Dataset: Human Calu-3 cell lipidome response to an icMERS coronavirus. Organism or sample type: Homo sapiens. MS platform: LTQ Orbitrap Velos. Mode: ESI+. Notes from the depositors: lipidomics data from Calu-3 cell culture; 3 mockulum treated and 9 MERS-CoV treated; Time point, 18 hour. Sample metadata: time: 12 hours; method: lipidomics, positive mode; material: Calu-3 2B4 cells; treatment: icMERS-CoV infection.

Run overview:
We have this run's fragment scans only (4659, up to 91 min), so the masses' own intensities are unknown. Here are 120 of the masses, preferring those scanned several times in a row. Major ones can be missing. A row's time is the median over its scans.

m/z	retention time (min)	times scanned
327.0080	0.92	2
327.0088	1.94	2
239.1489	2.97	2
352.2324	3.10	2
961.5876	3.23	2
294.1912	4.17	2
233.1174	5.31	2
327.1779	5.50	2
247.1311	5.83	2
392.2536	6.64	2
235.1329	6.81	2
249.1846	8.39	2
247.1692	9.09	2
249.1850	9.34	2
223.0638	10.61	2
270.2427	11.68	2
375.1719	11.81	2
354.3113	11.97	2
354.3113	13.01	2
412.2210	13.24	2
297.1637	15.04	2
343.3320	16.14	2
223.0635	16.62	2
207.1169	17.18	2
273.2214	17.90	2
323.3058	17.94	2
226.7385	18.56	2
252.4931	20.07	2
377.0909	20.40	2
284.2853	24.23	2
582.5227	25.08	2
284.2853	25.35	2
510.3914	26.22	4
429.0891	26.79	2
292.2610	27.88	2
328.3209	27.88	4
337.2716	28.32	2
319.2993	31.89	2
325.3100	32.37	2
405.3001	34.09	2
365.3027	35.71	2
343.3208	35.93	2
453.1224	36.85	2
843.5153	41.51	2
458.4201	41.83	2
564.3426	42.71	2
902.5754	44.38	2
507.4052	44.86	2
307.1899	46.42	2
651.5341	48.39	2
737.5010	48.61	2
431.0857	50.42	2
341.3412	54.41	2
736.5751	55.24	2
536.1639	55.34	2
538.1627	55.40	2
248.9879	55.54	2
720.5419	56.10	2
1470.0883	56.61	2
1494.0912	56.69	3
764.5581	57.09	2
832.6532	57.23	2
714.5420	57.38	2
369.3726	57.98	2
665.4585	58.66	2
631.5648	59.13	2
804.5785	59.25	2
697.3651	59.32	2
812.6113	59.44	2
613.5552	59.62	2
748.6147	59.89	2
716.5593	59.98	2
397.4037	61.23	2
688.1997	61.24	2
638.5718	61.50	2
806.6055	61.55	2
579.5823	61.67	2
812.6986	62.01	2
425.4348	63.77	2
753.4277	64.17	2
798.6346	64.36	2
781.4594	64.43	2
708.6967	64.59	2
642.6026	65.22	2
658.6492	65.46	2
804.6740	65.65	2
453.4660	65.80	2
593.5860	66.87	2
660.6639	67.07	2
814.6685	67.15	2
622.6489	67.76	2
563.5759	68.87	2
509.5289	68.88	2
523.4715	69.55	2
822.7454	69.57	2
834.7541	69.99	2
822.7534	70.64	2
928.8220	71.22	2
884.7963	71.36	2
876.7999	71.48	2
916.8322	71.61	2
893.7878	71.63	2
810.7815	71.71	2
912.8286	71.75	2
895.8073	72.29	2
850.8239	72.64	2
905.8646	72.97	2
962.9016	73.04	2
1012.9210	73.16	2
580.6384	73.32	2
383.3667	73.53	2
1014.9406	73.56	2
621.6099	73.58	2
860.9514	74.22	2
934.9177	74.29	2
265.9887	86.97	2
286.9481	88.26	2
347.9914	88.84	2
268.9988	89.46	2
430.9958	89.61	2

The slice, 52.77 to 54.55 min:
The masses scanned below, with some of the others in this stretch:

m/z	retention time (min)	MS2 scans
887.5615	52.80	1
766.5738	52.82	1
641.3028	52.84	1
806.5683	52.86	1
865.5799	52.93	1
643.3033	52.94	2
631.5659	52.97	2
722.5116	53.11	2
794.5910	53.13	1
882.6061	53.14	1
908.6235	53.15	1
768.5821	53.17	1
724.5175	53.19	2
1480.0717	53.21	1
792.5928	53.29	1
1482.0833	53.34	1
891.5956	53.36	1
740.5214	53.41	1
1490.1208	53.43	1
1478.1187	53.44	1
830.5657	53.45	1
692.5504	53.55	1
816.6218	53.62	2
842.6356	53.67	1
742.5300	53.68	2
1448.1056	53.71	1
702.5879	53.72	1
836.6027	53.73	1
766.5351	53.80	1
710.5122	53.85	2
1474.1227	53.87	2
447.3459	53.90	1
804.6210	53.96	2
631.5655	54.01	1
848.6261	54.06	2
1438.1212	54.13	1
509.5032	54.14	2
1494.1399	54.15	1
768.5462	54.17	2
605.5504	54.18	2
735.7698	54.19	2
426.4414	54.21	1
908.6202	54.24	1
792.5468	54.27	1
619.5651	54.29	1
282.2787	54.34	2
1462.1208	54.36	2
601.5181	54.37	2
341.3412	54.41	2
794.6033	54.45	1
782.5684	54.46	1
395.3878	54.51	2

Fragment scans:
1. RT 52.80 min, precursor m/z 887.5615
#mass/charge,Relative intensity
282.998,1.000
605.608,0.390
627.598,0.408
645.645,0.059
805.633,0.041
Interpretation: Tentative composition C45H85NaO13P+. This scan alone may not settle the call.

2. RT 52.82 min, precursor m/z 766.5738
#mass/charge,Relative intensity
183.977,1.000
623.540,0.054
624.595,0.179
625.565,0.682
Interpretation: Likely the lipid PC 36:3 (C44H82NO8P, [M+H-H2O]+). This scan alone may not settle the call.
Peak formulas, by exact mass: 624.595 C39H78NO4+ (C5H3O3P lost)

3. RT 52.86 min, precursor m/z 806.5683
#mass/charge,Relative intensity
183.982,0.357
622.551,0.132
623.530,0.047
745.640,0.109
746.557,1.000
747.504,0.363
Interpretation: Composition C46H81NO8P+; not identified further. This scan alone may not settle the call.

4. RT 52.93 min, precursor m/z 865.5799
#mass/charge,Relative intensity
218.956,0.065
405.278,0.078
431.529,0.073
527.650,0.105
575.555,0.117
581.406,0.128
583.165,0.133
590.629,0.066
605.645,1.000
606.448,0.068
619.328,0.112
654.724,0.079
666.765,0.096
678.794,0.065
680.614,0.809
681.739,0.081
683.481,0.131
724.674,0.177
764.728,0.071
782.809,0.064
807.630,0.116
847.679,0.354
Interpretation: Tentative composition C45H86O13P+. This ion alone may not settle the call. Much of the strong signal is not assigned to this ion.

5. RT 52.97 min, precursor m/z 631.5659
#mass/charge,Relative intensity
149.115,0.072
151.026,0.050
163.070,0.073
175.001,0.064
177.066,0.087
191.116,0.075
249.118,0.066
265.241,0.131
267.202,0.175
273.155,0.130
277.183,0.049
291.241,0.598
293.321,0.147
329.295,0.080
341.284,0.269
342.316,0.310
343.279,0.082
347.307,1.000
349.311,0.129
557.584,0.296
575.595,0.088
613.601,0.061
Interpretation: Tentative composition C41H75O4+. This scan alone may not settle the call.

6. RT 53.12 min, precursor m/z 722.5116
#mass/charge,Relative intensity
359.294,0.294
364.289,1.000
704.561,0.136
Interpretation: Composition C41H73NO7P+; not identified further. Likely class: Glycerophospholipids. This scan alone may not settle the call.
Peak formulas, by exact mass: 359.294 C24H39O2+

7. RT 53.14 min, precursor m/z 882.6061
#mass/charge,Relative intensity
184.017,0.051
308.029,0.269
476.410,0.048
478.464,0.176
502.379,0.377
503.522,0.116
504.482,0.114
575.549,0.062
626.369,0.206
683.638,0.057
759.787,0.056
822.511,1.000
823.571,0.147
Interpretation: Tentative composition C45H89NO13P+. This ion alone may not settle the call.
Peak formulas, by exact mass: 184.017 C7H7NO3P+; 308.029 C10H13O9P+•; 476.410 C30H54NO3+; 478.464 C31H60NO2+; 626.369 C29H57NO11P+; 823.571 C43H84O12P+ (C2H5NO lost)

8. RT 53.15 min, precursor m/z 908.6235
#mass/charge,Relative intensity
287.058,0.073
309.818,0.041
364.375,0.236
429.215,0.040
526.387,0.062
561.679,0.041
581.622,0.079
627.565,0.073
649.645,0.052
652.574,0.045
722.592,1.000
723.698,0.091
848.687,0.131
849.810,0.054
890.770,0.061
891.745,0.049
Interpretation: Tentative composition C47H91NO13P+. This ion alone may not settle the call.
Peak formulas, by exact mass: 526.387 C26H57NO7P+; 581.622 C39H81O2+; 722.592 C43H80NO7+ (C4H11O6P lost)

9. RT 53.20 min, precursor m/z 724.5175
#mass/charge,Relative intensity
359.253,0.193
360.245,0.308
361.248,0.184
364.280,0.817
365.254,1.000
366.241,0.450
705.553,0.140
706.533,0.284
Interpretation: Tentative composition C41H73NO7P+. What was isolated is the M+2 isotope of that ion.

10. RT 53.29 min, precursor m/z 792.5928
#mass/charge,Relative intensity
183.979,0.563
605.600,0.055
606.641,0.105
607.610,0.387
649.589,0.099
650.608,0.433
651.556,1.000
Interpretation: Tentative composition C46H83NO7P+. This scan alone may not settle the call.

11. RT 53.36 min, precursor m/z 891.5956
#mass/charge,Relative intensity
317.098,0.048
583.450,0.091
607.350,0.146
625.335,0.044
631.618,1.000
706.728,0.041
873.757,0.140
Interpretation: A weak lead: PI 38:2, C47H87O13P, [M+H]+. This scan alone may not settle the call.
Peak formulas, by exact mass: 583.450 C34H64O5P+; 625.335 C29H54O12P+

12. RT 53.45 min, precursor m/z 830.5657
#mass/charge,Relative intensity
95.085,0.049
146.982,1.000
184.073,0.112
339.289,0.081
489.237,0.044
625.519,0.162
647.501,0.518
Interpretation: Likely formula C46H82NO8P ([M+Na]+, ion C46H82NNaO8P+). Likely class: Glycerophospholipids.
Peak formulas, by exact mass: 95.085 C7H11+; 146.982 C2H5NaO4P+; 339.289 C21H39O3+; 489.237 C25H39NaO6P+

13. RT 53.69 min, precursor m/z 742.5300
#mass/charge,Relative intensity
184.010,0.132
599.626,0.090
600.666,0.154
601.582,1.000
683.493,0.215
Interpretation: Likely the lipid PE 36:4 (C41H74NO8P, [M+H]+). What was isolated is the M+2 isotope of that ion.

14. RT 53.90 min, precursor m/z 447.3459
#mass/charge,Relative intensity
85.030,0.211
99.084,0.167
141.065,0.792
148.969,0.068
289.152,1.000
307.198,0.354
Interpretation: Tentative composition C28H47O4+. This scan alone may not settle the call. Much of the strong signal is not assigned to this ion.

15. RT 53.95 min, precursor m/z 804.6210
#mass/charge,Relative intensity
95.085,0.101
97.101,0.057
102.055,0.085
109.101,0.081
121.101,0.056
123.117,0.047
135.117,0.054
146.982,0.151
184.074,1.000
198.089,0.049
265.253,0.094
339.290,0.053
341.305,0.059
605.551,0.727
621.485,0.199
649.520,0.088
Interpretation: Fragments with one fitting formula: 135.117 C10H15+, 121.101 C9H13+, 109.101 C8H13+, 102.055 C4H8NO2+, 97.101 C7H13+, 95.085 C7H11+. No formula scored well. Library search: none.

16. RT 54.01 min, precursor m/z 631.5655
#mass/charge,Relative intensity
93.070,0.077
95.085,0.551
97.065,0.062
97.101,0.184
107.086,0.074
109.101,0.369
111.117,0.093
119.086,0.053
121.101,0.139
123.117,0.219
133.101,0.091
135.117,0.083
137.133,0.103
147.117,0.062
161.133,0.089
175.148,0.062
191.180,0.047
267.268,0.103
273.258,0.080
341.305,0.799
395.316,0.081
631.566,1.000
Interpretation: Likely formula C41H76O5 ([M+H-H2O]+, ion C41H75O4+). Likely class: Glycerolipids.
Peak formulas, by exact mass: 93.070 C7H9+; 95.085 C7H11+; 97.065 C6H9O+; 97.101 C7H13+; 107.086 C8H11+; 109.101 C8H13+; 111.117 C8H15+; 119.086 C9H11+; 121.101 C9H13+; 123.117 C9H15+; 133.101 C10H13+; 135.117 C10H15+; 137.133 C10H17+; 147.117 C11H15+; 161.133 C12H17+; 175.148 C13H19+; 191.180 C14H23+; 267.268 C18H35O+; 273.258 C20H33+; 341.305 C21H41O3+; 395.316 C24H43O4+; 631.566 C41H75O4+ precursor

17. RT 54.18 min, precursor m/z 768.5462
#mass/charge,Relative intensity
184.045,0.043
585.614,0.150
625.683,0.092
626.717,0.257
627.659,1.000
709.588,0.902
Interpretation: Tentative composition C43H77NO8P+. What was isolated is the M+2 isotope of that ion.

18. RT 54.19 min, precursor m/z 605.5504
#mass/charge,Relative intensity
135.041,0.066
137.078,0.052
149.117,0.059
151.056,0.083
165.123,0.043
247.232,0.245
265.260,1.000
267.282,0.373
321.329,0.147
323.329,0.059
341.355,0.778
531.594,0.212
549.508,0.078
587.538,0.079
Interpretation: Composition C39H73O4+; not identified further. This scan alone may not settle the call.

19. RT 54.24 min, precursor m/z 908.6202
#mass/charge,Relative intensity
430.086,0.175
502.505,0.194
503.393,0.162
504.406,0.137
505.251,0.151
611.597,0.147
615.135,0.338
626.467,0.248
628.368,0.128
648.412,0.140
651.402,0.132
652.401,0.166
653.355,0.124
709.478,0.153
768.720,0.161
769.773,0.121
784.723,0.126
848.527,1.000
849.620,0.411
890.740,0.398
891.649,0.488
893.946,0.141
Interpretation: Tentative composition C47H91NO13P+. This ion alone may not settle the call.

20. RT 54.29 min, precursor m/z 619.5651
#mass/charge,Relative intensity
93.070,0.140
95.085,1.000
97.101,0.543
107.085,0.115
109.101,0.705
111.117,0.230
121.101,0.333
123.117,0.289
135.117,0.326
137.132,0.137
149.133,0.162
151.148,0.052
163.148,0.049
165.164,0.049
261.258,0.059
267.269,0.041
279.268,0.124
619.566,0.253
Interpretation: Likely formula C40H76O5 ([M+H-H2O]+, ion C40H75O4+). Likely class: Glycerolipids.
Peak formulas, by exact mass: 93.070 C7H9+; 95.085 C7H11+; 97.101 C7H13+; 107.085 C8H11+; 109.101 C8H13+; 111.117 C8H15+; 121.101 C9H13+; 123.117 C9H15+; 135.117 C10H15+; 137.132 C10H17+; 149.133 C11H17+; 151.148 C11H19+; 163.148 C12H19+; 165.164 C12H21+; 261.258 C19H33+; 267.269 C18H35O+; 279.268 C19H35O+; 619.566 C40H75O4+ precursor

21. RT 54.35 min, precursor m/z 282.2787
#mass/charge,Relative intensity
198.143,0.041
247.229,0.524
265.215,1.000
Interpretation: Tentative composition C18H36NO+. Much of the strong signal is not assigned to this ion.

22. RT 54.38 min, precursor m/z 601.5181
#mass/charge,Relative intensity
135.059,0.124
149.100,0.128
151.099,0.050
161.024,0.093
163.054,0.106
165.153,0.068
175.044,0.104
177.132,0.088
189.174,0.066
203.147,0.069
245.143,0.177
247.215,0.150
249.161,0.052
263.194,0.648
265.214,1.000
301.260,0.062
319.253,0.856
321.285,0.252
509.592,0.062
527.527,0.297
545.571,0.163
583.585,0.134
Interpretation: Tentative composition C39H69O4+.

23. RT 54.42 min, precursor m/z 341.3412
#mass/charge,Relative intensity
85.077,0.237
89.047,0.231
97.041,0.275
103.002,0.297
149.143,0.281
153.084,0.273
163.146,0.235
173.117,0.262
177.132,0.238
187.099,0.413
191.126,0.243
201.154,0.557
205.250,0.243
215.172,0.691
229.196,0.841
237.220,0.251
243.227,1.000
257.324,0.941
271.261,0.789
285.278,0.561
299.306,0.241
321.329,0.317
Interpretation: Tentative composition C22H45O2+. Much of the strong signal is not assigned to this ion.

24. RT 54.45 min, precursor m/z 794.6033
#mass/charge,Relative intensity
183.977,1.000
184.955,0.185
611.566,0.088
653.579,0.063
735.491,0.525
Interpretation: Composition C46H85NO7P+; not identified further. Likely class: Glycerophospholipids. This scan alone may not settle the call.

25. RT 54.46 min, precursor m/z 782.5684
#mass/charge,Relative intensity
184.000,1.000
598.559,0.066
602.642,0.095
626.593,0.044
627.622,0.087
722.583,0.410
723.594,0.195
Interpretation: Likely the lipid PC 36:4 (C44H80NO8P, [M+H]+).
Peak formulas, by exact mass: 184.000 C3H7NO6P+; 598.559 C40H72NO2+ (C4H9O6P lost)

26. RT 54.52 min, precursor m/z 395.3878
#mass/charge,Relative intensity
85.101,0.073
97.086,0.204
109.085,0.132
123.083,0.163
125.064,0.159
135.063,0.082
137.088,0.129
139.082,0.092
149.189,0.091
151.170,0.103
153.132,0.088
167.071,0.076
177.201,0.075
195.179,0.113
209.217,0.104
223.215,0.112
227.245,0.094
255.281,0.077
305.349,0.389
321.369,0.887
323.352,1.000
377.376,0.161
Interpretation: Tentative composition C26H51O2+.

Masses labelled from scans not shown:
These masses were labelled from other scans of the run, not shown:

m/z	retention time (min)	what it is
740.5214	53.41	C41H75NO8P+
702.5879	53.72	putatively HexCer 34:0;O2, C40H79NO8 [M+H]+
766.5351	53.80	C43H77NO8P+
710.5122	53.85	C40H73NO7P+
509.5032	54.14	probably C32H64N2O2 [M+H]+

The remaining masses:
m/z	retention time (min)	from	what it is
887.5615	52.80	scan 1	tentatively C45H85NaO13P+
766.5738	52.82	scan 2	likely PC 36:3, C44H82NO8P [M+H-H2O]+
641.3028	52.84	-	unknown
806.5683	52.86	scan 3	probably C46H81NO8P+
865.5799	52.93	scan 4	tentatively C45H86O13P+ (the spectrum may be mixed)
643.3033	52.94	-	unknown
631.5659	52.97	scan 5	tentatively C41H75O4+
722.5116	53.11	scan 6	probably C41H73NO7P+
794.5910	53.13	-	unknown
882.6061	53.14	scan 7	tentatively C45H89NO13P+
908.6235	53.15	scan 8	tentatively C47H91NO13P+
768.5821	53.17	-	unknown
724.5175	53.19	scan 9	perhaps an isotope peak of C41H73NO7P+
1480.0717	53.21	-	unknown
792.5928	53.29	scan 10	tentatively C46H83NO7P+
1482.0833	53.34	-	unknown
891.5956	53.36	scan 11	tentatively PI 38:2, C47H87O13P [M+H]+
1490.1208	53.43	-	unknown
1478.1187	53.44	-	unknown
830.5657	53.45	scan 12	probably C46H82NO8P [M+Na]+
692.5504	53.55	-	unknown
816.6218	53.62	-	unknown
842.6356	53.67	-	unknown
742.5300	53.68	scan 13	perhaps an isotope peak of C41H75NO8P+
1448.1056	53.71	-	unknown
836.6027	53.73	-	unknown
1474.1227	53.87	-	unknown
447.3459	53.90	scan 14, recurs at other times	tentatively C28H47O4+ (the spectrum may be mixed) (perhaps background, or a peak's tail)
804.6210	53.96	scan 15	unknown
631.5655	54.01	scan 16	probably C41H76O5 [M+H-H2O]+
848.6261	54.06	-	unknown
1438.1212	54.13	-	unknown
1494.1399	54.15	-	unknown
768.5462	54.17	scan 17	perhaps an isotope peak of C43H77NO8P+
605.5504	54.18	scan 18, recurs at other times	probably C39H73O4+ (perhaps background, or a peak's tail)
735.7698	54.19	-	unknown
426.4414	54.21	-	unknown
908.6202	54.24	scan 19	tentatively C47H91NO13P+
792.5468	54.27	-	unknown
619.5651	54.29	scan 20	probably C40H76O5 [M+H-H2O]+
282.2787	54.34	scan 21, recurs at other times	tentatively C18H36NO+ (the spectrum may be mixed) (perhaps background, or a peak's tail)
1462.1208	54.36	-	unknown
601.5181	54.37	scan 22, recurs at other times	tentatively C39H69O4+ (perhaps background, or a peak's tail)
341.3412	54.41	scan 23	tentatively C22H45O2+ (the spectrum may be mixed)
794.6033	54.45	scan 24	probably C46H85NO7P+
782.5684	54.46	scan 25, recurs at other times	likely PC 36:4, C44H80NO8P [M+H]+ (perhaps background, or a peak's tail)
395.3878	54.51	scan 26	tentatively C26H51O2+